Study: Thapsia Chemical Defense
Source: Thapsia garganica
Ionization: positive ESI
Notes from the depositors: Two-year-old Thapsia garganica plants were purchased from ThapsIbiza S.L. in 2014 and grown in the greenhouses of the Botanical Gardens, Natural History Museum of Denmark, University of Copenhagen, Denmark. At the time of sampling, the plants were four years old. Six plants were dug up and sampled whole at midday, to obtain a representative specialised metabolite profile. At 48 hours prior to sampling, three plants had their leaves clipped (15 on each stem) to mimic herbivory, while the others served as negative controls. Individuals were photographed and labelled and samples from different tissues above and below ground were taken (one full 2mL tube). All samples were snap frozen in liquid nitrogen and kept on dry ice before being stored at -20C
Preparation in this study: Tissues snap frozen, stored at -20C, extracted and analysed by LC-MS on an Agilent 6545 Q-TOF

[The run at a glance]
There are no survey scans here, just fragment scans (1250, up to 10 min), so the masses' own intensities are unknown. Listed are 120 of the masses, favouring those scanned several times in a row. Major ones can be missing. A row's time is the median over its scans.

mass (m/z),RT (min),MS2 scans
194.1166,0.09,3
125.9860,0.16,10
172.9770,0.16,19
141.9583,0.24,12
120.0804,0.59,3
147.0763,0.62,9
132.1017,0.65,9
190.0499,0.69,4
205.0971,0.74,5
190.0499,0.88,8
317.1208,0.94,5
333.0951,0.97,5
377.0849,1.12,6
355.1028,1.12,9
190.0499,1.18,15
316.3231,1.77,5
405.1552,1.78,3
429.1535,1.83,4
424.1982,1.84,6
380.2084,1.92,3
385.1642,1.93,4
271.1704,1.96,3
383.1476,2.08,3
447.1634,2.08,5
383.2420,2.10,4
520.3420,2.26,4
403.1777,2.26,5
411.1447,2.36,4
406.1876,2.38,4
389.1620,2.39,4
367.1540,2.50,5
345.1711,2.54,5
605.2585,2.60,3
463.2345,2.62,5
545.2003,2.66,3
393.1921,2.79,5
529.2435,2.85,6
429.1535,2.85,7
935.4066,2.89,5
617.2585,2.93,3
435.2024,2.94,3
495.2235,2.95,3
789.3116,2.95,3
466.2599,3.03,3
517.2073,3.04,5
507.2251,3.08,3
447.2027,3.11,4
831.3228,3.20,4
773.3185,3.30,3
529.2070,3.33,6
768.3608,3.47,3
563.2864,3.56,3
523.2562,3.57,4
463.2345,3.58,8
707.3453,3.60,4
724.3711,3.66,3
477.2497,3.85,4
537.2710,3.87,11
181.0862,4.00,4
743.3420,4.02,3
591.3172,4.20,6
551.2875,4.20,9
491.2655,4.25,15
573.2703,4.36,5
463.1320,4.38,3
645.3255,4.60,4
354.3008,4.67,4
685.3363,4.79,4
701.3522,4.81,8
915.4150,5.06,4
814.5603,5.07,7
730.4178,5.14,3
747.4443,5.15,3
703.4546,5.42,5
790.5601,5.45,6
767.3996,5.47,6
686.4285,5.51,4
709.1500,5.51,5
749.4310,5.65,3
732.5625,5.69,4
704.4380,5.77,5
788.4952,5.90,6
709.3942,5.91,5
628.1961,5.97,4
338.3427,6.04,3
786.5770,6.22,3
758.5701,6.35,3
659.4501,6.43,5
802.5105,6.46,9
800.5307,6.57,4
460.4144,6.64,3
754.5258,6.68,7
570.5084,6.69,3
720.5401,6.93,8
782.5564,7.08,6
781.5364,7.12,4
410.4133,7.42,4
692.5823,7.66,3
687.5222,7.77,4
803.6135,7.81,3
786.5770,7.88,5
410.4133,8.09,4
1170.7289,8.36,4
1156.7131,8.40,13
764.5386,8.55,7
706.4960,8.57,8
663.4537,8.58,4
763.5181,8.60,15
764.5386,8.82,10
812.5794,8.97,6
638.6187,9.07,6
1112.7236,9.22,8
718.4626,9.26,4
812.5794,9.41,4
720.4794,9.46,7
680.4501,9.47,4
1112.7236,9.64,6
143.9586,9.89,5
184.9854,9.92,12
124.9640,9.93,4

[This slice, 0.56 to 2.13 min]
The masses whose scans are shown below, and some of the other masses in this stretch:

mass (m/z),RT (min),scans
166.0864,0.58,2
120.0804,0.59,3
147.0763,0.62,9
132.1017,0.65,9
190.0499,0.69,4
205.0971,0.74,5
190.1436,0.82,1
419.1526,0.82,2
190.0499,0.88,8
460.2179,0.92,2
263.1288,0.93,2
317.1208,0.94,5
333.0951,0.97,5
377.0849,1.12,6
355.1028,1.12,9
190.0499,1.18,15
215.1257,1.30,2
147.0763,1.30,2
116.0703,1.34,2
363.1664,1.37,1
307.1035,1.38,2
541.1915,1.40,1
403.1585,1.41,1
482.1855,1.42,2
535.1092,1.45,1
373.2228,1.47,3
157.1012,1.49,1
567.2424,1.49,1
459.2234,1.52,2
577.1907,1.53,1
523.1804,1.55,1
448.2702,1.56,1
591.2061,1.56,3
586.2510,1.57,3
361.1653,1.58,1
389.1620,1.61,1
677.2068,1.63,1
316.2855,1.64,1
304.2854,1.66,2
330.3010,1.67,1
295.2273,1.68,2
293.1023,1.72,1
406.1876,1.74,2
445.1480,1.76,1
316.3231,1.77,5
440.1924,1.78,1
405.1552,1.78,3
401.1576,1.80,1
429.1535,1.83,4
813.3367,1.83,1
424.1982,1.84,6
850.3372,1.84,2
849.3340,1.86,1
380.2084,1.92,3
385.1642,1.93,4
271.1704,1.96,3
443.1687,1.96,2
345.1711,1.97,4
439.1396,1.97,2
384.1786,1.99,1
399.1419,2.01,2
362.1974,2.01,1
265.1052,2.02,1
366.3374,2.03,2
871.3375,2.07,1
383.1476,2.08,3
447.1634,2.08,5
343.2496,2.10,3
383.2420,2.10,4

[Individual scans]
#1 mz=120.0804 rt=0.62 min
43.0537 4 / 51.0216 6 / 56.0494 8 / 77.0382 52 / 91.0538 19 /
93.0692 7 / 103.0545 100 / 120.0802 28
Ion formula C8H10N+; adduct and structure open.
Assigned peaks: m/z 120.0802 C8H10N+ (precursor); m/z 103.0545 C8H7+; m/z 93.0692 C7H9+; m/z 91.0538 C7H7+; m/z 77.0382 C6H5+; m/z 56.0494 C3H6N+; m/z 51.0216 C4H3+; m/z 43.0537 C3H7+

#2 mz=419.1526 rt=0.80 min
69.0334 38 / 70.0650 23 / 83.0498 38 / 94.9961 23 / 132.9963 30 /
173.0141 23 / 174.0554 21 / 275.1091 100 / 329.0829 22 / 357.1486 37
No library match. No confident formula. Low-mass fragments fit 83.0498 C5H7O+, 70.0650 C4H8N+. Possible markers: 70.0650 (proline immonium).

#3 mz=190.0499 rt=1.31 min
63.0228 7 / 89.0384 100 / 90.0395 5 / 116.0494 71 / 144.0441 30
Putatively Kynurenic acid (C10H7NO3, [M+H]+): O=C(O)c1cc(=O)c2ccccc2[nH]1.
Assigned peaks: m/z 144.0441 C9H6NO+; m/z 116.0494 C8H6N+; m/z 89.0384 C7H5+; m/z 63.0228 C5H3+

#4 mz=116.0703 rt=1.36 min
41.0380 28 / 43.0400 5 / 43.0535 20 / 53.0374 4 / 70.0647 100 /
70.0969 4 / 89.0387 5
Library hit: Proline; C5H9NO2; [M+H]+; O=C(O)C1CCCN1. Regioisomers cannot be ruled out by MS2.
Assigned peaks: m/z 70.0647 C4H8N+ pyrrolinium (proline/pyrrolidine immonium); m/z 53.0374 C4H5+; m/z 43.0535 C3H7+; m/z 41.0380 C3H5+

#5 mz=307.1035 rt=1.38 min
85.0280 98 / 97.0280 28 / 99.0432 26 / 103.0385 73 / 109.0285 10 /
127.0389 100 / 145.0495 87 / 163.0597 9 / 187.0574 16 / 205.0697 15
Ion formula C12H19O9+; adduct and structure open.
Assigned peaks: m/z 205.0697 C8H13O6+; m/z 163.0597 C6H11O5+; m/z 145.0495 C6H9O4+; m/z 127.0389 C6H7O3+; m/z 109.0285 C6H5O2+; m/z 103.0385 C4H7O3+; m/z 99.0432 C5H7O2+; m/z 97.0280 C5H5O2+; m/z 85.0280 C4H5O2+

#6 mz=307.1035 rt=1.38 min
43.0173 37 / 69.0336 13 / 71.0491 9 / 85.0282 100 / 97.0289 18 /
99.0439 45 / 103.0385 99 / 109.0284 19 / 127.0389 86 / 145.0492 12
Ion formula C12H19O9+; adduct and structure open.
Assigned peaks: m/z 145.0492 C6H9O4+; m/z 127.0389 C6H7O3+; m/z 109.0284 C6H5O2+; m/z 103.0385 C4H7O3+; m/z 99.0439 C5H7O2+; m/z 97.0289 C5H5O2+; m/z 85.0282 C4H5O2+; m/z 71.0491 C4H7O+; m/z 69.0336 C4H5O+; m/z 43.0173 C2H3O+

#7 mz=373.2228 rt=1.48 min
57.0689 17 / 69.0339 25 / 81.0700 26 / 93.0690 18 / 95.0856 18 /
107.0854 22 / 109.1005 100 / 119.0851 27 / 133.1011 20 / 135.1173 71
C19H33O7+; most likely C19H32O7 as [M+H]+. No structure assigned.
Assigned peaks: m/z 135.1173 C10H15+; m/z 133.1011 C10H13+; m/z 119.0851 C9H11+; m/z 109.1005 C8H13+; m/z 107.0854 C8H11+; m/z 95.0856 C7H11+; m/z 93.0690 C7H9+; m/z 81.0700 C6H9+; m/z 69.0339 C4H5O+; m/z 57.0689 C4H9+
Possible structures for C19H32O7 [M+H]+ (probability): CC1=CC(=O)CC(C)(C)C1CCC(C)OC1OC(CO)C(O)C(O)C1O (9%); Megastigm-5-en-4-one 9-glucoside, CC1=C(CCC(C)OC2OC(CO)C(O)C(O)C2O)C(C)(C)CCC1=O (3%); other (88%)

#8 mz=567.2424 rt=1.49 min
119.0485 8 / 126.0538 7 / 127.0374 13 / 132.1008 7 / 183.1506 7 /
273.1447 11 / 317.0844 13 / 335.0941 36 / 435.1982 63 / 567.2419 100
C26H40NaO12+; most likely C26H40O12 as [M+Na]+. No structure assigned.
Assigned peaks: m/z 567.2419 C26H40NaO12+ (precursor); m/z 435.1982 C21H32NaO8+; m/z 273.1447 C15H22NaO3+; m/z 119.0485 C8H7O+

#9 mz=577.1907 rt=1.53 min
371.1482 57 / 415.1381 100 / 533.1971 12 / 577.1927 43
Ion formula probably C26H34NaO13+.
Assigned peaks: m/z 577.1927 C26H34NaO13+ (precursor); m/z 533.1971 C25H34NaO11+

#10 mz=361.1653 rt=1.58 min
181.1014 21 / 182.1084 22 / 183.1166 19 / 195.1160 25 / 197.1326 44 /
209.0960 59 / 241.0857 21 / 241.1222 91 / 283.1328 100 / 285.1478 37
C20H25O6+; most likely C20H24O6 as [M+H]+. No structure assigned.
Assigned peaks: m/z 285.1478 C18H21O3+; m/z 283.1328 C18H19O3+; m/z 241.1222 C16H17O2+; m/z 241.0857 C15H13O3+; m/z 209.0960 C15H13O+; m/z 197.1326 C15H17+; m/z 195.1160 C15H15+; m/z 183.1166 C14H15+; m/z 181.1014 C14H13+

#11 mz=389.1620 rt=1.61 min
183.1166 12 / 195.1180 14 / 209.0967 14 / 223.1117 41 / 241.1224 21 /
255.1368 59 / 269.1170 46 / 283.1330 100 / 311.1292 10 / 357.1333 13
Reads as calcium adduct ion (CaC18H27N3O4+).

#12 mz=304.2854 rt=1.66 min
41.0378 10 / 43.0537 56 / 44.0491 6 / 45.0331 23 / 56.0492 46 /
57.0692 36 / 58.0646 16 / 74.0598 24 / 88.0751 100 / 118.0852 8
Ion formula C17H38NO3+; adduct and structure open. Likely class: Organonitrogen compounds.
Assigned peaks: m/z 118.0852 C5H12NO2+; m/z 88.0751 C4H10NO+; m/z 74.0598 C3H8NO+; m/z 58.0646 C3H8N+; m/z 57.0692 C4H9+; m/z 56.0492 C3H6N+; m/z 45.0331 C2H5O+; m/z 44.0491 C2H6N+; m/z 43.0537 C3H7+; m/z 41.0378 C3H5+
Possible structures (probability): dodecyl-bis(2-hydroxyethyl)-(hydroxymethyl)azanium, CCCCCCCCCCCC[N+](CO)(CCO)CCO as [M]+ (18%); N,N-bis(2-hydroxyethyl)tridecan-1-amine oxide, CCCCCCCCCCCCC[N+]([O-])(CCO)CCO as [M+H]+ (5%); CCCCCCCCCCCCO[N+](C)(CCO)CCO as [M]+ (in silico) (4%); other (73%)

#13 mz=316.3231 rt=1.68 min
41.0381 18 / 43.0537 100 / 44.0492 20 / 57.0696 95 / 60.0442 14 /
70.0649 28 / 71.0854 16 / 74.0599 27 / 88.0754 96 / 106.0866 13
Level 3: related to the [M+H]+ ion of 2,2'-(Tetradecylimino)diethanol, CCCCCCCCCCCCCCN(CCO)CCO, with +CH2 (+14.0157 Da). Likely C19H41NO2, observed as [M+H]+. Reads as one more CH2 (methylated form or homolog).
Assigned peaks: m/z 106.0866 C4H12NO2+; m/z 88.0754 C4H10NO+; m/z 74.0599 C3H8NO+; m/z 71.0854 C5H11+; m/z 70.0649 C4H8N+; m/z 60.0442 C2H6NO+; m/z 57.0696 C4H9+; m/z 44.0492 C2H6N+; m/z 43.0537 C3H7+; m/z 41.0381 C3H5+

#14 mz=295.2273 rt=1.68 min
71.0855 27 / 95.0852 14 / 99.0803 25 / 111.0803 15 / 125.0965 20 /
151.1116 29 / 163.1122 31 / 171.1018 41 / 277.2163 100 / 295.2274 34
Ion formula C18H31O3+; adduct and structure open.
Assigned peaks: m/z 295.2274 C18H31O3+ (precursor); m/z 277.2163 C18H29O2+; m/z 171.1018 C9H15O3+; m/z 163.1122 C11H15O+; m/z 151.1116 C10H15O+; m/z 125.0965 C8H13O+; m/z 111.0803 C7H11O+; m/z 99.0803 C6H11O+; m/z 95.0852 C7H11+; m/z 71.0855 C5H11+

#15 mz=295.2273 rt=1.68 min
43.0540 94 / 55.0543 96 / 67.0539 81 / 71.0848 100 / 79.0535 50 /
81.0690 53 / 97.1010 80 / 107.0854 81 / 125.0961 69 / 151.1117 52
Ion formula C18H31O3+; adduct and structure open.
Assigned peaks: m/z 151.1117 C10H15O+; m/z 125.0961 C8H13O+; m/z 107.0854 C8H11+; m/z 97.1010 C7H13+; m/z 81.0690 C6H9+; m/z 79.0535 C6H7+; m/z 71.0848 C5H11+; m/z 67.0539 C5H7+; m/z 55.0543 C4H7+; m/z 43.0540 C3H7+

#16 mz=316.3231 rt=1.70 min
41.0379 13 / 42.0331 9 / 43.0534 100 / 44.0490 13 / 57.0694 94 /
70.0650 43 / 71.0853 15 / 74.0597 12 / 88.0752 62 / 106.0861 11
C19H42NO2+; most likely C19H41NO2 as [M+H]+. No structure assigned.
Assigned peaks: m/z 106.0861 C4H12NO2+; m/z 88.0752 C4H10NO+; m/z 74.0597 C3H8NO+; m/z 71.0853 C5H11+; m/z 70.0650 C4H8N+; m/z 57.0694 C4H9+; m/z 44.0490 C2H6N+; m/z 43.0534 C3H7+; m/z 42.0331 C2H4N+; m/z 41.0379 C3H5+
Possible structures for C19H41NO2 [M+H]+ (probability): 2-[2-hydroxyethyl(pentadecyl)amino]ethanol, CCCCCCCCCCCCCCCN(CCO)CCO (44%); 2-[2-hydroxyethyl(13-methyltetradecyl)amino]ethanol, CC(C)CCCCCCCCCCCCN(CCO)CCO (4%); other (52%)

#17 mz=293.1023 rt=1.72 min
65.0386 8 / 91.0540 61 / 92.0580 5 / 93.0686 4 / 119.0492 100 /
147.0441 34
Ion formula probably C15H17O6+. Likely class: Cinnamic acids and derivatives.
Assigned peaks: m/z 147.0441 C9H7O2+; m/z 119.0492 C8H7O+; m/z 93.0686 C7H9+; m/z 91.0540 C7H7+; m/z 65.0386 C5H5+

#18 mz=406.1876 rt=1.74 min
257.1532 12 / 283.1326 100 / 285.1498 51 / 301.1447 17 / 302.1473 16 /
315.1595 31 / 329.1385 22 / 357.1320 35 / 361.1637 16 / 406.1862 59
Reads as calcium adduct ion (CaC17H34O8+). A better scan would help confirm this.

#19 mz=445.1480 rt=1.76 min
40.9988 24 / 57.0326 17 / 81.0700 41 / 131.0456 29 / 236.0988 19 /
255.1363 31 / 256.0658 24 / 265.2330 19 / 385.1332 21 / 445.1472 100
C21H26NaO9+; most likely C21H26O9 as [M+Na]+. No structure assigned. This ion alone may not settle the call.
Assigned peaks: m/z 445.1472 C21H26NaO9+ (precursor); m/z 131.0456 C7H8NaO+; m/z 81.0700 C6H9+; m/z 57.0326 C3H5O+; m/z 40.9988 H2NaO+

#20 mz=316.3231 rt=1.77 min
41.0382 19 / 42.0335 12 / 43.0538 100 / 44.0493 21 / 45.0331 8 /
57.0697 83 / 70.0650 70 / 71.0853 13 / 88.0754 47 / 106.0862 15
C19H42NO2+; most likely C19H41NO2 as [M+H]+. No structure assigned. Likely class: Organonitrogen compounds.
Assigned peaks: m/z 106.0862 C4H12NO2+; m/z 88.0754 C4H10NO+; m/z 71.0853 C5H11+; m/z 70.0650 C4H8N+; m/z 57.0697 C4H9+; m/z 45.0331 C2H5O+; m/z 44.0493 C2H6N+; m/z 43.0538 C3H7+; m/z 42.0335 C2H4N+; m/z 41.0382 C3H5+
Possible structures for C19H41NO2 [M+H]+ (probability): 2-[2-hydroxyethyl(pentadecyl)amino]ethanol, CCCCCCCCCCCCCCCN(CCO)CCO (44%); 2-[2-hydroxyethyl(13-methyltetradecyl)amino]ethanol, CC(C)CCCCCCCCCCCCN(CCO)CCO (4%); other (52%)

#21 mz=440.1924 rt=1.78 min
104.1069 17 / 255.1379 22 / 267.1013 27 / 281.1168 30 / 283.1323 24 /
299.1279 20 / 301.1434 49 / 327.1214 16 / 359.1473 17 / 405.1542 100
Elutes with scan 19, and the two masses fit one molecule, C21H26O9, as [M+Na]+ there and [M+NH4]+ here. So this ion is probably C21H30NO9+.
Assigned peaks: m/z 405.1542 C21H25O8+; m/z 359.1473 C20H23O6+; m/z 327.1214 C19H19O5+; m/z 301.1434 C18H21O4+; m/z 299.1279 C18H19O4+; m/z 283.1323 C18H19O3+; m/z 281.1168 C18H17O3+; m/z 255.1379 C17H19O2+

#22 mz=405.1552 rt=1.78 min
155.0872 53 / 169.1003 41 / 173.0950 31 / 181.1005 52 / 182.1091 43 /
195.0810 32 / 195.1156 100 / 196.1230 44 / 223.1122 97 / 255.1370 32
Ion formula probably C21H25O8+.
Assigned peaks: m/z 255.1370 C17H19O2+; m/z 223.1122 C16H15O+; m/z 195.1156 C15H15+; m/z 195.0810 C14H11O+; m/z 181.1005 C14H13+; m/z 173.0950 C12H13O+; m/z 169.1003 C13H13+
Possible structures for C21H24O8 [M+H]+ (probability): CC(=O)OC1C=CC23OC(=O)C1(C)C2C(C(=O)O)C12CC(=O)C(CO)(CCC13)C2 (40%); other (60%)

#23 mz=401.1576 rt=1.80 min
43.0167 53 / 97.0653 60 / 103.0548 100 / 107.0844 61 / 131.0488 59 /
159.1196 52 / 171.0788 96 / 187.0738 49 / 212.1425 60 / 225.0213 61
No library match. No confident formula. Low-mass fragments fit 103.0548 C8H7+, 97.0653 C6H9O+, 43.0167 C2H3O+.

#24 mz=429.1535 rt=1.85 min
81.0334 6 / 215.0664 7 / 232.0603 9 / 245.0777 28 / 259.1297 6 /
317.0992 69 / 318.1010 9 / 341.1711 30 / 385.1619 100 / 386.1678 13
Ion formula probably C21H26NaO8+. A better scan would help confirm this.
Assigned peaks: m/z 385.1619 C20H26NaO6+; m/z 341.1711 C19H26NaO4+; m/z 259.1297 C14H20NaO3+; m/z 245.0777 C12H14NaO4+; m/z 215.0664 C11H12NaO3+; m/z 81.0334 C5H5O+

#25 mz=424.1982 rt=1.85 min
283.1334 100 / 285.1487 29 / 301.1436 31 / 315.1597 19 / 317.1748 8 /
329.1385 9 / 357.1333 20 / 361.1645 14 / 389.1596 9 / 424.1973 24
Likely metal adduct ion.

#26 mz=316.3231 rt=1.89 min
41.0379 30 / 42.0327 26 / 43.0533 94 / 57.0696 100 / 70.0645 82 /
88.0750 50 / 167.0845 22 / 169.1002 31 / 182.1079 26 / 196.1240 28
C19H42NO2+; most likely C19H41NO2 as [M+H]+. No structure assigned. Likely class: Organonitrogen compounds.
Assigned peaks: m/z 88.0750 C4H10NO+; m/z 70.0645 C4H8N+; m/z 57.0696 C4H9+; m/z 43.0533 C3H7+; m/z 42.0327 C2H4N+; m/z 41.0379 C3H5+
Possible structures for C19H41NO2 [M+H]+ (probability): 2-[2-hydroxyethyl(pentadecyl)amino]ethanol, CCCCCCCCCCCCCCCN(CCO)CCO (44%); 2-[2-hydroxyethyl(13-methyltetradecyl)amino]ethanol, CC(C)CCCCCCCCCCCCN(CCO)CCO (4%); other (52%)

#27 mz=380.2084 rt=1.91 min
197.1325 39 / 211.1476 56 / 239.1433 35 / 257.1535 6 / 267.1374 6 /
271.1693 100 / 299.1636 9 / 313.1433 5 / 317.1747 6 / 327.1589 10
C20H30NO6+; most likely C20H26O6 as [M+NH4]+. No structure assigned.
Assigned peaks: m/z 327.1589 C20H23O4+; m/z 317.1747 C19H25O4+; m/z 313.1433 C19H21O4+; m/z 299.1636 C19H23O3+; m/z 271.1693 C18H23O2+; m/z 267.1374 C18H19O2+; m/z 257.1535 C17H21O2+; m/z 239.1433 C17H19O+; m/z 211.1476 C16H19+; m/z 197.1325 C15H17+

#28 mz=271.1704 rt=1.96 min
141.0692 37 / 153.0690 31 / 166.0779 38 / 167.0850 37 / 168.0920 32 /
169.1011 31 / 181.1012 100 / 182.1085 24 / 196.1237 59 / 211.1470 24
Ion formula probably C18H23O2+.
Assigned peaks: m/z 211.1470 C16H19+; m/z 181.1012 C14H13+; m/z 169.1011 C13H13+; m/z 167.0850 C13H11+; m/z 153.0690 C12H9+; m/z 141.0692 C11H9+

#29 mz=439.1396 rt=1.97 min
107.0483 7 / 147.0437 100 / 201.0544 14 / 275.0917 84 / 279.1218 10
Ion formula probably C24H23O8+.
Assigned peaks: m/z 275.0917 C15H15O5+; m/z 201.0544 C12H9O3+; m/z 147.0437 C9H7O2+; m/z 107.0483 C7H7O+

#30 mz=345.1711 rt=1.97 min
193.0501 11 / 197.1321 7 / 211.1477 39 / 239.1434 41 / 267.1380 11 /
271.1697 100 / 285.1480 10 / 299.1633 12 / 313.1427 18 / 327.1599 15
Elutes with scan 27, and the two masses fit one molecule, C20H26O6, as [M+NH4]+ there and [M+H-H2O]+ here. So this ion is probably C20H25O5+.
Assigned peaks: m/z 327.1599 C20H23O4+; m/z 313.1427 C19H21O4+; m/z 299.1633 C19H23O3+; m/z 285.1480 C18H21O3+; m/z 271.1697 C18H23O2+; m/z 267.1380 C18H19O2+; m/z 239.1434 C17H19O+; m/z 211.1477 C16H19+; m/z 197.1321 C15H17+; m/z 193.0501 C10H9O4+

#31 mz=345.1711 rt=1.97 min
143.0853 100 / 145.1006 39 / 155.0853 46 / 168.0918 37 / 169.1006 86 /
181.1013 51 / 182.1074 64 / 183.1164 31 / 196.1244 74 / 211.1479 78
Comes out with scan 27, and together they fit one molecule, C20H26O6, as [M+NH4]+ there and [M+H-H2O]+ here. The ion is then C20H25O5+.
Assigned peaks: m/z 211.1479 C16H19+; m/z 183.1164 C14H15+; m/z 181.1013 C14H13+; m/z 169.1006 C13H13+; m/z 155.0853 C12H11+; m/z 145.1006 C11H13+; m/z 143.0853 C11H11+

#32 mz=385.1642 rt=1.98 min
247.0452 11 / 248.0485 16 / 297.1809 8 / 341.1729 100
Comes out with scan 27, and together they fit one molecule, C20H26O6, as [M+NH4]+ there and [M+Na]+ here. That would make the ion C20H26NaO6+.
Assigned peaks: m/z 341.1729 C19H26NaO4+; m/z 297.1809 C18H26NaO2+
Possible structures for C20H26O6 [M+Na]+ (probability): Eremantholide B, CCC(C)C1(O)OC2CC3(C)OC(=CC3=O)C(C)=CC3OC(=O)C1(C)C32 (18%); other (82%)

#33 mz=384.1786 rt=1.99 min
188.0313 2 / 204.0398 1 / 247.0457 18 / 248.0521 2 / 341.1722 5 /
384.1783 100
C20H27NNaO5+; most likely C20H27NO5 as [M+Na]+. No structure assigned.
Assigned peaks: m/z 384.1783 C20H27NNaO5+ (precursor); m/z 341.1722 C19H26NaO4+; m/z 248.0521 C10H11NNaO5+; m/z 188.0313 C8H7NNaO3+

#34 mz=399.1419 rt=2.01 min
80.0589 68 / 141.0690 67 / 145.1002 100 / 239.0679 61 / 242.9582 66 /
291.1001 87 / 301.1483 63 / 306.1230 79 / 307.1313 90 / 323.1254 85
Ion formula probably C20H24NaO7+.
Assigned peaks: m/z 145.1002 C11H13+; m/z 141.0690 C11H9+

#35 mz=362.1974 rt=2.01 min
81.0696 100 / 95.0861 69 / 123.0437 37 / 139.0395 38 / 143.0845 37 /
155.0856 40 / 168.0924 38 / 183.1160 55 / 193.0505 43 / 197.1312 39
Comes out with scan 33, and the two masses fit one molecule, C20H27NO5, as [M+Na]+ there and [M+H]+ here. That would make the ion C20H28NO5+.
Assigned peaks: m/z 197.1312 C15H17+; m/z 193.0505 C10H9O4+; m/z 183.1160 C14H15+; m/z 155.0856 C12H11+; m/z 143.0845 C11H11+; m/z 139.0395 C7H7O3+; m/z 123.0437 C7H7O2+; m/z 95.0861 C7H11+; m/z 81.0696 C6H9+

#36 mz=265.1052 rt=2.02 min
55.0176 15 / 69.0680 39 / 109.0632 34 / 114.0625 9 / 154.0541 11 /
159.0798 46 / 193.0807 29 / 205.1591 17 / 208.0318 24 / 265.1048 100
Ion formula probably C12H18NaO5+. A better scan would help confirm this.

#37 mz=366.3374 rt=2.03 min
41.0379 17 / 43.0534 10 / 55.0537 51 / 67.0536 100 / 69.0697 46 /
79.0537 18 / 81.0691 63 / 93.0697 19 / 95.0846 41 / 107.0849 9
C23H44NO2+; most likely C23H44NO2 as [M]+. No structure assigned.
Assigned peaks: m/z 107.0849 C8H11+; m/z 95.0846 C7H11+; m/z 93.0697 C7H9+; m/z 81.0691 C6H9+; m/z 79.0537 C6H7+; m/z 69.0697 C5H9+; m/z 67.0536 C5H7+; m/z 55.0537 C4H7+; m/z 43.0534 C3H7+; m/z 41.0379 C3H5+

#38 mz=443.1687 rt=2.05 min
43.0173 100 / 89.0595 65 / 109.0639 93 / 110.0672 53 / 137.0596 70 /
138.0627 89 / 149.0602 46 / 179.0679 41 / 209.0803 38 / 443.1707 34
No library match. No confident formula. Low-mass fragments fit 89.0595 C4H9O2+, 43.0173 C2H3O+. Possible markers: 89.0595 (polyethylene glycol unit).

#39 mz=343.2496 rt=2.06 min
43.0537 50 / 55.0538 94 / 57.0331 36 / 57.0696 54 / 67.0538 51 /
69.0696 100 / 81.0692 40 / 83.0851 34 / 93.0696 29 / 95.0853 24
C19H35O5+; most likely C19H34O5 as [M+H]+. No structure assigned. A better scan would help confirm this.
Assigned peaks: m/z 95.0853 C7H11+; m/z 93.0696 C7H9+; m/z 83.0851 C6H11+; m/z 81.0692 C6H9+; m/z 69.0696 C5H9+; m/z 67.0538 C5H7+; m/z 57.0696 C4H9+; m/z 57.0331 C3H5O+; m/z 55.0538 C4H7+; m/z 43.0537 C3H7+

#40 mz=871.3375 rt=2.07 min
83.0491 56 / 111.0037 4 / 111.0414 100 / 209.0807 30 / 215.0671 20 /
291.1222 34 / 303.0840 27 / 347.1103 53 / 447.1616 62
Ion formula probably C42H56NaO18+.
Assigned peaks: m/z 291.1222 C16H19O5+; m/z 215.0671 C11H12NaO3+; m/z 209.0807 C11H13O4+; m/z 111.0414 C4H8NaO2+; m/z 83.0491 C5H7O+

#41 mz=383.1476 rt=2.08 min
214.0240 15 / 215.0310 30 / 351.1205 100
C20H24NaO6+; most likely C20H24O6 as [M+Na]+. No structure assigned.
Assigned peaks: m/z 351.1205 C19H20NaO5+; m/z 215.0310 C10H8NaO4+

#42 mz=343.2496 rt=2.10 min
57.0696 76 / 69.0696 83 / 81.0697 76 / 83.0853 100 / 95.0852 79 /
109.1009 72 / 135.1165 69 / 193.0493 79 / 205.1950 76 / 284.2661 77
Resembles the [M+H-H2O]+ spectrum of MG 16:1 (m/z 311.2581); the precursor differs by +O2. That gives C19H35O5+. Suggests two more oxygens. Treat the relationship as a lead only.
Assigned peaks: m/z 135.1165 C10H15+; m/z 109.1009 C8H13+; m/z 95.0852 C7H11+; m/z 83.0853 C6H11+; m/z 81.0697 C6H9+; m/z 69.0696 C5H9+; m/z 57.0696 C4H9+

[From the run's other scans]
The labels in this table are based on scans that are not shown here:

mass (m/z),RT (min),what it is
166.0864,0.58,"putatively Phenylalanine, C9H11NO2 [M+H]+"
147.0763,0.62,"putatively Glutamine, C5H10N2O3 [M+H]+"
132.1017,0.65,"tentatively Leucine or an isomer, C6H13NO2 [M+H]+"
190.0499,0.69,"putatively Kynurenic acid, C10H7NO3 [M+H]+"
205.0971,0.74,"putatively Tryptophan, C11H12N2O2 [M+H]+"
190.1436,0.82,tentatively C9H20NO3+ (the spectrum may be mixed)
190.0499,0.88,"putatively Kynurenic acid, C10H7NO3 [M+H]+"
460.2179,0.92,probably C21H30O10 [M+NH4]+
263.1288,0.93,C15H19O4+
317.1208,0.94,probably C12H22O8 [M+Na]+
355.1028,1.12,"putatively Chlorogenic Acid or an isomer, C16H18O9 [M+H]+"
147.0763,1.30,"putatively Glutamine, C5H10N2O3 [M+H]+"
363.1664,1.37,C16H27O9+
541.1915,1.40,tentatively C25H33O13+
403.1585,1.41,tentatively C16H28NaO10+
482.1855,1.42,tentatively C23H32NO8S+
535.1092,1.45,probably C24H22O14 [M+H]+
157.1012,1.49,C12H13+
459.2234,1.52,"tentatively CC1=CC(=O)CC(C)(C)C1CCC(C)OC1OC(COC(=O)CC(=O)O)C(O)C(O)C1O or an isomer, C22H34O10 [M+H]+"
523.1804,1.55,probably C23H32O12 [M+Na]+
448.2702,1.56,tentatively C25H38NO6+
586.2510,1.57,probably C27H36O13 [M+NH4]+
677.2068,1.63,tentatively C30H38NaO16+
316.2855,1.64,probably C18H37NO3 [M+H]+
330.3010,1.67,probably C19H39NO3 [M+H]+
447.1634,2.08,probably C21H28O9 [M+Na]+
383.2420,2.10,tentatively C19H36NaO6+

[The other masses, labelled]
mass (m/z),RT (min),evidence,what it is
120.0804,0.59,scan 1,C8H10N+
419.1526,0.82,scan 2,not assigned
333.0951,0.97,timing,probably [M+K]+ of the molecule that gives 317.1208 (C12H22O8)
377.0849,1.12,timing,probably [M+Na]+ of the molecule that gives 355.1028 (putatively Chlorogenic Acid or an isomer)
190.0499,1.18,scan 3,"putatively Kynurenic acid, C10H7NO3 [M+H]+"
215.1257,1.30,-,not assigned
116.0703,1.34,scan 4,"putatively Proline, C5H9NO2 [M+H]+"
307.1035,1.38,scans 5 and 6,C12H19O9+
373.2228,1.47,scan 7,probably C19H32O7 [M+H]+
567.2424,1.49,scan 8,probably C26H40O12 [M+Na]+
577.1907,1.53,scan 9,tentatively C26H34NaO13+
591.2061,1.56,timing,probably [M+Na]+ of the molecule that gives 586.2510 (C27H36O13)
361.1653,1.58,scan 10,probably C20H24O6 [M+H]+
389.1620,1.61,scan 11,probably a calcium adduct ion
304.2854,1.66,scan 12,C17H38NO3+
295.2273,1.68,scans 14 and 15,C18H31O3+
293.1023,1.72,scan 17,tentatively C15H17O6+
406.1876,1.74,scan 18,probably a calcium adduct ion
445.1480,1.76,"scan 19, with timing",probably [M+Na]+ of the molecule that gives 440.1924 (C21H26O9)
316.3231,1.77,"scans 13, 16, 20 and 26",probably C19H41NO2 [M+H]+
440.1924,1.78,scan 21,probably C21H26O9 [M+NH4]+
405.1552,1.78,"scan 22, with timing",probably [M+H-H2O]+ of the molecule that gives 440.1924 (C21H26O9)
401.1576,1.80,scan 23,not assigned
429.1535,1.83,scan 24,tentatively C21H26NaO8+
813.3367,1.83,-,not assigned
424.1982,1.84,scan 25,probably a metal adduct ion
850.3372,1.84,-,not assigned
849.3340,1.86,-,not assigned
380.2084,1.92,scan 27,probably C20H26O6 [M+NH4]+
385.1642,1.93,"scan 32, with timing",probably [M+Na]+ of the molecule that gives 380.2084 (C20H26O6)
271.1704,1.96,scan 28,tentatively C18H23O2+
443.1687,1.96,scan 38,not assigned
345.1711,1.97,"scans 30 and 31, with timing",probably [M+H-H2O]+ of the molecule that gives 380.2084 (C20H26O6)
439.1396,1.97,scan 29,tentatively C24H23O8+
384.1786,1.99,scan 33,probably C20H27NO5 [M+Na]+
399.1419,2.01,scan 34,tentatively C20H24NaO7+
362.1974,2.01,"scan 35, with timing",probably [M+H]+ of the molecule that gives 384.1786 (C20H27NO5)
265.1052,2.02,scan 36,tentatively C12H18NaO5+
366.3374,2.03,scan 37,probably C23H44NO2 [M]+
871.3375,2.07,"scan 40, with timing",probably [2M+Na]+ of the molecule that gives 447.1634 (C21H28O9)
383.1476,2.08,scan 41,probably C20H24O6 [M+Na]+
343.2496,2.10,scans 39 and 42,probably C19H34O5 [M+H]+

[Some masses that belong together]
- At 0.94 min, 2 masses probably come from one molecule, C12H22O8: 317.1208 [M+Na]+ and 333.0951 [M+K]+.
- At 1.12 min, 2 masses probably come from one molecule, putatively Chlorogenic Acid or an isomer (C16H18O9): 355.1028 [M+H]+ and 377.0849 [M+Na]+.
- At 1.57 min, 2 masses probably come from one molecule, C27H36O13: 586.2510 [M+NH4]+ and 591.2061 [M+Na]+.
- At 1.78 min, 3 masses probably come from one molecule, C21H26O9: 440.1924 [M+NH4]+, 445.1480 [M+Na]+ and 405.1552 [M+H-H2O]+.
- At 1.92 min, 3 masses probably come from one molecule, C20H26O6: 380.2084 [M+NH4]+, 385.1642 [M+Na]+ and 345.1711 [M+H-H2O]+.
- At 1.99 min, 2 masses probably come from one molecule, C20H27NO5: 384.1786 [M+Na]+ and 362.1974 [M+H]+.
- At 2.08 min, 2 masses probably come from one molecule, C21H28O9: 447.1634 [M+Na]+ and 871.3375 [2M+Na]+.